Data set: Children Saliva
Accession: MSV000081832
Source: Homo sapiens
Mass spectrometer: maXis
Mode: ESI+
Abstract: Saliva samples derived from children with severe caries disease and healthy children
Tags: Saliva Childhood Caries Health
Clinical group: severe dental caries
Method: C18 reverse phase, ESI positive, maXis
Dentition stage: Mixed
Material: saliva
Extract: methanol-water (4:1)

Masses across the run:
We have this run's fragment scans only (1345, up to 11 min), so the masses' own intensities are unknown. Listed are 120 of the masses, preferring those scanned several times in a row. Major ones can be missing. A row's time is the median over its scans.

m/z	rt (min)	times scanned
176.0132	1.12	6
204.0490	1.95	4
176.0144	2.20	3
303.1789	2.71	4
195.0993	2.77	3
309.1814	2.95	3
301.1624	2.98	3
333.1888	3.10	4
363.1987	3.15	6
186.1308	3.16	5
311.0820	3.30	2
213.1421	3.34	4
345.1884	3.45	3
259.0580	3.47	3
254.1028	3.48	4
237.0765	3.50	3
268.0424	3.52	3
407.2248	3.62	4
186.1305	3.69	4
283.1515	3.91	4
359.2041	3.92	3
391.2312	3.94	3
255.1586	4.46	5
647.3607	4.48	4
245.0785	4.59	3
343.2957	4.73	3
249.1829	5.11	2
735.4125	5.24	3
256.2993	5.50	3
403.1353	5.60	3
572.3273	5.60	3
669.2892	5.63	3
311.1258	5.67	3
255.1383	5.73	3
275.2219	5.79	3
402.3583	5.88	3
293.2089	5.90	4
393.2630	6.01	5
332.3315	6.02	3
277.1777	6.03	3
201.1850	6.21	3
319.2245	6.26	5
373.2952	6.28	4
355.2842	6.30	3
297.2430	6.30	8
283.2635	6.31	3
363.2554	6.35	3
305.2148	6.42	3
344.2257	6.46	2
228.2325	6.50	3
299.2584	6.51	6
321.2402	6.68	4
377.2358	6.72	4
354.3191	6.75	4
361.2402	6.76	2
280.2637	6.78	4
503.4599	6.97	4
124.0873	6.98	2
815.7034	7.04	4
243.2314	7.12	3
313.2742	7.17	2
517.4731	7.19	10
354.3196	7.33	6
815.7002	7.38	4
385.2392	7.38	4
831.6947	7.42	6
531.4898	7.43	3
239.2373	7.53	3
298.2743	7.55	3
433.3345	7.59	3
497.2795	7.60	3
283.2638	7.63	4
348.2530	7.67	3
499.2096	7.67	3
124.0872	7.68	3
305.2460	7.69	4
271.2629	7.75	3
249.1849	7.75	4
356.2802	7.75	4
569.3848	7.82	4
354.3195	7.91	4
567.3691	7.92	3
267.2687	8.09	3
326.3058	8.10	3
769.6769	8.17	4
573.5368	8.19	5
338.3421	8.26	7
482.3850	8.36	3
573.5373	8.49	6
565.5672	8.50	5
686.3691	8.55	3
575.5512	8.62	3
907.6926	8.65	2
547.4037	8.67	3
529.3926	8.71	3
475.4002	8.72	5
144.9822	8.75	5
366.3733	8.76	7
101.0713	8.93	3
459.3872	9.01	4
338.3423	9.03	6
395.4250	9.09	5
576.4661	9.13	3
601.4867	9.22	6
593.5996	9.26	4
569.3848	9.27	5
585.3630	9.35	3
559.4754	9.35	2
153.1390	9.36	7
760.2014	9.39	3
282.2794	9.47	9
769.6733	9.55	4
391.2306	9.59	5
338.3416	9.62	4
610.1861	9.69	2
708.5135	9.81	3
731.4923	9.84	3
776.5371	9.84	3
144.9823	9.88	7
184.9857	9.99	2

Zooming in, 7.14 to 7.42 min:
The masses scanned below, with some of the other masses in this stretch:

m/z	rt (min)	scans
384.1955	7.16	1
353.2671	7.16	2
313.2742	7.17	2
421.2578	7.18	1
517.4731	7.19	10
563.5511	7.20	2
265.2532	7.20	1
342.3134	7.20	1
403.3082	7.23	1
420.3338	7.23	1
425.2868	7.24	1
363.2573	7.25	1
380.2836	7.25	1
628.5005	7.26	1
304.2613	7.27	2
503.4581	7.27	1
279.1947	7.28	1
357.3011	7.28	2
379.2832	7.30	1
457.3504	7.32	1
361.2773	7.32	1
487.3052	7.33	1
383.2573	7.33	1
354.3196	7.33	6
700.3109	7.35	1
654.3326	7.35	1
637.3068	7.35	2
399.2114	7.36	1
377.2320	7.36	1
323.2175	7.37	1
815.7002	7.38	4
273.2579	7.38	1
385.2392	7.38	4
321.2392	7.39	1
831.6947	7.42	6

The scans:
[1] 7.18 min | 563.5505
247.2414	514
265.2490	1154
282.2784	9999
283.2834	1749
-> Composition C36H71N2O2+; not identified further.
Fragment ions: m/z 247.2414 C18H31+; m/z 282.2784 C18H36NO+

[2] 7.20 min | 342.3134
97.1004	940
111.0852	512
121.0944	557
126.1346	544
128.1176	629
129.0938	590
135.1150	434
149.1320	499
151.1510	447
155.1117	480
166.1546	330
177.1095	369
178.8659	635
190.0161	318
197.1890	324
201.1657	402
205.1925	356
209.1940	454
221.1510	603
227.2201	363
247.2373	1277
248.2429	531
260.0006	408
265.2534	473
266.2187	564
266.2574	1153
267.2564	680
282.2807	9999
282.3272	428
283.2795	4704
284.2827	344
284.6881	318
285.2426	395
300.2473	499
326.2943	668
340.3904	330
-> Low-mass fragments fit 128.1176 C6H14N3+, 97.1004 C7H13+. No confident formula. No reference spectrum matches.

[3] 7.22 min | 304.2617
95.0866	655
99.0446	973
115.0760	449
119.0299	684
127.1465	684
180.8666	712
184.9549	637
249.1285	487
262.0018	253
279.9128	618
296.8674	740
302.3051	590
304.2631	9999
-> Composition C18H35NNaO+; not identified further. This ion alone may not settle the call.

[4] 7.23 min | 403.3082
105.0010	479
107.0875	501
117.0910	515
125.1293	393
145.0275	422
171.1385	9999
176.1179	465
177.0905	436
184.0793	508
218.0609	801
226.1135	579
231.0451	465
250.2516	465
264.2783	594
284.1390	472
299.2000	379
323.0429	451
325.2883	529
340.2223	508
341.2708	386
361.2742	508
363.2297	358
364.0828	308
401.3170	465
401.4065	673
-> Tentatively Triethylene glycol bis(2-ethylhexanoate), CCCCC(CC)C(=O)OCCOCCOCCOC(=O)C(CC)CCCC or a related isomer (C22H42O6, [M+H]+). This scan alone may not settle the call.
Fragment ions: m/z 117.0910 C6H13O2+; m/z 171.1385 C10H19O2+; m/z 177.0905 C11H13O2+
Possible structures for C22H42O6 [M+H]+ (probability): Triethylene glycol bis(2-ethylhexanoate), CCCCC(CC)C(=O)OCCOCCOCCOC(=O)C(CC)CCCC, p=0.11; 2-[2-[2-(2-ethylhexanoyloxy)ethoxy]ethoxy]ethyl octanoate, CCCCCCCC(=O)OCCOCCOCCOC(=O)C(CC)CCCC, p=0.03; other, p=0.86

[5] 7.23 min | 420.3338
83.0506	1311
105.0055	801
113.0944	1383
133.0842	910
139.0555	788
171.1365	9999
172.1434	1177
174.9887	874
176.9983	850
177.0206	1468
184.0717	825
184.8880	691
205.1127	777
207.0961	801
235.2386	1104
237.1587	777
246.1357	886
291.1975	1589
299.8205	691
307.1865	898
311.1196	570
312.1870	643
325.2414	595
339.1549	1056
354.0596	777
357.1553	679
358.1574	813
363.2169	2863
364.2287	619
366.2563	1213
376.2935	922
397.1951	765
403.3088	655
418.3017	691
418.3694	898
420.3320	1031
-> Appears at about the same time as scan 4, and together they fit one molecule, C22H42O6, as [M+H]+ there and [M+NH4]+ here. Without that clue: Low-mass fragments fit 172.1434 C8H18N3O+. Tentative formulas, best first: C23H42N5O2+, score 0.20. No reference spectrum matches.

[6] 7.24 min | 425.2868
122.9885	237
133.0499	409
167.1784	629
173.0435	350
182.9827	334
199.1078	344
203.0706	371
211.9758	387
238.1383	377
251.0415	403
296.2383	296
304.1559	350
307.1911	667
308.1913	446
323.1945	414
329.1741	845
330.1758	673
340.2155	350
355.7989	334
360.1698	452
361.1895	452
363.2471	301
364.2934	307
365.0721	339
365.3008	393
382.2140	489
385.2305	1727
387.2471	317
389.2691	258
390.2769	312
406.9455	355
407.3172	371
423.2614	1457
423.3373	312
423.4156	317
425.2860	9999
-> Elutes with scan 4, and the two masses fit one molecule, C22H42O6, as [M+H]+ there and [M+Na]+ here. The ion is then C22H42NaO6+.

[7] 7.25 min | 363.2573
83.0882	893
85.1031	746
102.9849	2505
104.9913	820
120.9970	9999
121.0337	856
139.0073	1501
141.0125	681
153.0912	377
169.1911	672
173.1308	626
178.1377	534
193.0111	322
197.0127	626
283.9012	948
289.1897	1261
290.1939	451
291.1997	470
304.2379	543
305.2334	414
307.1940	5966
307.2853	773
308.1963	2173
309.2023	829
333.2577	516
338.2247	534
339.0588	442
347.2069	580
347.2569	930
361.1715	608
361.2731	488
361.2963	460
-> Ion formula probably C19H39O4S+. Some main peaks are unassigned, so the spectrum may be mixed.

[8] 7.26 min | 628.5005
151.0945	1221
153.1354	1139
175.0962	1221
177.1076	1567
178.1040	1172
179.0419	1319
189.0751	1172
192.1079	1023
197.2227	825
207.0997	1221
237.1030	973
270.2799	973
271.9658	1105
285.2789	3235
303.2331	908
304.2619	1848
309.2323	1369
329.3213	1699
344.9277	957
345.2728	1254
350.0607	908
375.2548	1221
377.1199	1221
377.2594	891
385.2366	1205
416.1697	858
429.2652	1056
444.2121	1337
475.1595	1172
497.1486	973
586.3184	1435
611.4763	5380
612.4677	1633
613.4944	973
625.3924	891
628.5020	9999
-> Formula only (level 4): C36H67N3O4, [M+Na]+.
Fragment ions: m/z 153.1354 C7H18N2Na+; m/z 175.0962 C8H15O4+; m/z 179.0419 C6H8N2NaO3+; m/z 207.0997 C10H16NaO3+; m/z 270.2799 C17H36NO+; m/z 285.2789 C18H37O2+; m/z 303.2331 C20H31O2+; m/z 309.2323 C21H29N2+; m/z 329.3213 C24H41+; m/z 345.2728 C18H37N2O4+; m/z 375.2548 C23H35O4+; m/z 385.2366 C22H34NaO4+; m/z 611.4763 C36H64N2NaO4+ (loss of NH3); m/z 612.4677 C35H63N3NaO4+ (loss of CH4); m/z 628.5020 precursor

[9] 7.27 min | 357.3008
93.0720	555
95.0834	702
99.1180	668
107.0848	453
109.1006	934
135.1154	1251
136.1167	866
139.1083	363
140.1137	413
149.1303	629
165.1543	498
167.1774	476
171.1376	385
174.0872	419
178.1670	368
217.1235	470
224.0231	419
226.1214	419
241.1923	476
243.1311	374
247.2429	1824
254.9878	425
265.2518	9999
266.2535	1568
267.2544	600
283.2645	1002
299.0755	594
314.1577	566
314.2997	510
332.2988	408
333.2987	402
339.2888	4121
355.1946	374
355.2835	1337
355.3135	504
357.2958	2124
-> C21H41O4+; most likely C21H40O4 as [M+H]+. No structure assigned.
Fragment ions: m/z 107.0848 C8H11+; m/z 109.1006 C8H13+; m/z 247.2429 C18H31+; m/z 265.2518 C18H33O+ (loss of C3H8O3); m/z 283.2645 C18H35O2+ (loss of C3H6O2); m/z 339.2888 C21H39O3+ (loss of H2O); m/z 357.2958 precursor

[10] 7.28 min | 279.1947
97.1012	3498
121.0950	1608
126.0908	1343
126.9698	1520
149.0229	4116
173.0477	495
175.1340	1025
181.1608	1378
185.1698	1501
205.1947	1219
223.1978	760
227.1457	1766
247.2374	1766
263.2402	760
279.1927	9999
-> Mass differences fit C2H2O3 to 205.1947. Low-mass fragments fit 97.1012 C7H13+. No confident formula. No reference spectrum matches.

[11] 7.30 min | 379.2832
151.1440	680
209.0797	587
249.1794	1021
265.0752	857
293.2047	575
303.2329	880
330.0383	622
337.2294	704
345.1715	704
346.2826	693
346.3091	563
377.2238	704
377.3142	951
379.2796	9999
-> Comes out with scan 9, and together they fit one molecule, C21H40O4, as [M+H]+ there and [M+Na]+ here. That would make the ion C21H40NaO4+.

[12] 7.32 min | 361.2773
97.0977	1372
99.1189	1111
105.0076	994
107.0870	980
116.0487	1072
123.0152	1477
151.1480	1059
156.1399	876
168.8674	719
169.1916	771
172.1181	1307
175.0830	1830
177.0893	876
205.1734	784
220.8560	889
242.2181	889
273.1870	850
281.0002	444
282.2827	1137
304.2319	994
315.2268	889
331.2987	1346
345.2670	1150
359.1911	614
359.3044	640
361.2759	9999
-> Low-mass fragments fit 151.1480 C11H19+. No confident formula. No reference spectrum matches.

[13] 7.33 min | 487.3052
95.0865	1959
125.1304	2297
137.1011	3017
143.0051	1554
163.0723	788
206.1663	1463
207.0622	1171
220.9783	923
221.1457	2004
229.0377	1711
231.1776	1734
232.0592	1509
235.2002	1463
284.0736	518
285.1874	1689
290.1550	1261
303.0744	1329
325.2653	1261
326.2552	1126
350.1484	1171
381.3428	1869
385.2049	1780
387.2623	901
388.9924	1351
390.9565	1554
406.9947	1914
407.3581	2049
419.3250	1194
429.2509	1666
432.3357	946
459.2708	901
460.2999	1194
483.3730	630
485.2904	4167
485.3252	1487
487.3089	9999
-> Mass differences fit C2H4 to 459.2708. Low-mass fragments fit 95.0865 C7H11+. No confident formula. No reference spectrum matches.

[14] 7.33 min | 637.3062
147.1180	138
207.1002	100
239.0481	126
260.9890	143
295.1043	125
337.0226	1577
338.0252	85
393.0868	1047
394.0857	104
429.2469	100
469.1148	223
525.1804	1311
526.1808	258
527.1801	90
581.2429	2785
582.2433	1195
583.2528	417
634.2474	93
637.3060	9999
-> Ion formula probably C33H51O8P2+.
Fragment ions: m/z 337.0226 C11H15O8P2+; m/z 393.0868 C15H23O8P2+; m/z 469.1148 C21H27O8P2+; m/z 525.1804 C25H35O8P2+; m/z 581.2429 C29H43O8P2+ (loss of C4H8); m/z 637.3060 precursor
Possible structures for C33H50O8P2 [M+H]+ (probability): CC(C)(C)c1ccc(OP2(=O)OCC3(CO2)COP(=O)(Oc2ccc(C(C)(C)C)cc2C(C)(C)C)OC3)c(C(C)(C)C)c1, p=0.47; other, p=0.53

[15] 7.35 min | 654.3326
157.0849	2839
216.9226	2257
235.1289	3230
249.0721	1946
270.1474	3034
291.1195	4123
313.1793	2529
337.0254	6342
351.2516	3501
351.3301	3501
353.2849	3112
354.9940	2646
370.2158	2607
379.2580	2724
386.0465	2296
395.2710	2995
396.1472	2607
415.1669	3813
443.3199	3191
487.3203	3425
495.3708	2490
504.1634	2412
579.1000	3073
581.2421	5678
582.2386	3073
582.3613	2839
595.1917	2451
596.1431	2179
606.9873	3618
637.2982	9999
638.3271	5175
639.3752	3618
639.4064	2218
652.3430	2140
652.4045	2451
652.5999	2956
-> Ion formula probably C33H54NO8P2+. The call may need more than this one scan.

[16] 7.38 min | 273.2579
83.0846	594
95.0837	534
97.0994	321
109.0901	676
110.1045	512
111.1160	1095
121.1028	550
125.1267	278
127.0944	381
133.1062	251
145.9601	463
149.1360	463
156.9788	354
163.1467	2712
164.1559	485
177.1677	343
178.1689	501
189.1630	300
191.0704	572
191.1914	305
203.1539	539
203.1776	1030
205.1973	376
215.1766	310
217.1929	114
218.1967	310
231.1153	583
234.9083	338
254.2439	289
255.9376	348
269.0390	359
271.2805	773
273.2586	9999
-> Composition C20H33+; not identified further. This scan alone may not settle the call.

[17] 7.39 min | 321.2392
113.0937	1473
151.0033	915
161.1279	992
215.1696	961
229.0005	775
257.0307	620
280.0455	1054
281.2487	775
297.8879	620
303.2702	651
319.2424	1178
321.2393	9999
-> Ion formula probably C18H34NaO3+. This ion alone may not settle the call.

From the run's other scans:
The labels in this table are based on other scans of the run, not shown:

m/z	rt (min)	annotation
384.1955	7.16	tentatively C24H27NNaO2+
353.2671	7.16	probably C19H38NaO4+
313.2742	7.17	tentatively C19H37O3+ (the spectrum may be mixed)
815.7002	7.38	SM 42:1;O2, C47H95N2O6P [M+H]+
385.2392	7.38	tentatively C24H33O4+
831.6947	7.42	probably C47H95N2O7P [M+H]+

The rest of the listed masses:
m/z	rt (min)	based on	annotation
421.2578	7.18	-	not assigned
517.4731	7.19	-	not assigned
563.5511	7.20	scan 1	C36H71N2O2+
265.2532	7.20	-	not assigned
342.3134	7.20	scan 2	not assigned
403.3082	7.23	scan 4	tentatively Triethylene glycol bis(2-ethylhexanoate) or an isomer, C22H42O6 [M+H]+, usually a lab contaminant
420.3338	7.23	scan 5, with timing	probably [M+NH4]+ of the molecule that gives 403.3082 (tentatively Triethylene glycol bis(2-ethylhexanoate) or an isomer), usually a lab contaminant
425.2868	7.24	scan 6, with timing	probably [M+Na]+ of the molecule that gives 403.3082 (tentatively Triethylene glycol bis(2-ethylhexanoate) or an isomer), usually a lab contaminant
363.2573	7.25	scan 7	tentatively C19H39O4S+ (the spectrum may be mixed)
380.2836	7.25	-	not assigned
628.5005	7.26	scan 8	probably C36H67N3O4 [M+Na]+
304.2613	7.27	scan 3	probably C18H35NNaO+
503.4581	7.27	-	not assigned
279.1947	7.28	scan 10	not assigned
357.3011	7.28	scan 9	probably C21H40O4 [M+H]+
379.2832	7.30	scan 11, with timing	probably [M+Na]+ of the molecule that gives 357.3011 (C21H40O4)
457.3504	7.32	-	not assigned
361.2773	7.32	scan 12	not assigned
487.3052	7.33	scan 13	not assigned
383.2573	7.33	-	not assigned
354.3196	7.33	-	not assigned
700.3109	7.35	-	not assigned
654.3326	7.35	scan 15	tentatively C33H54NO8P2+
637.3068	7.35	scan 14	tentatively C33H51O8P2+
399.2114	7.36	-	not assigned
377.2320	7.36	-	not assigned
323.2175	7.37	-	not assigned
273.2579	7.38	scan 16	probably C20H33+
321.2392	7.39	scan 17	tentatively C18H34NaO3+

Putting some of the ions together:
- At 7.23 min, 3 masses probably come from one molecule, tentatively Triethylene glycol bis(2-ethylhexanoate) or an isomer (C22H42O6), usually a lab contaminant: 403.3082 [M+H]+, 425.2868 [M+Na]+ and 420.3338 [M+NH4]+.
- At 7.28 min, 2 masses probably come from one molecule, C21H40O4: 357.3011 [M+H]+ and 379.2832 [M+Na]+.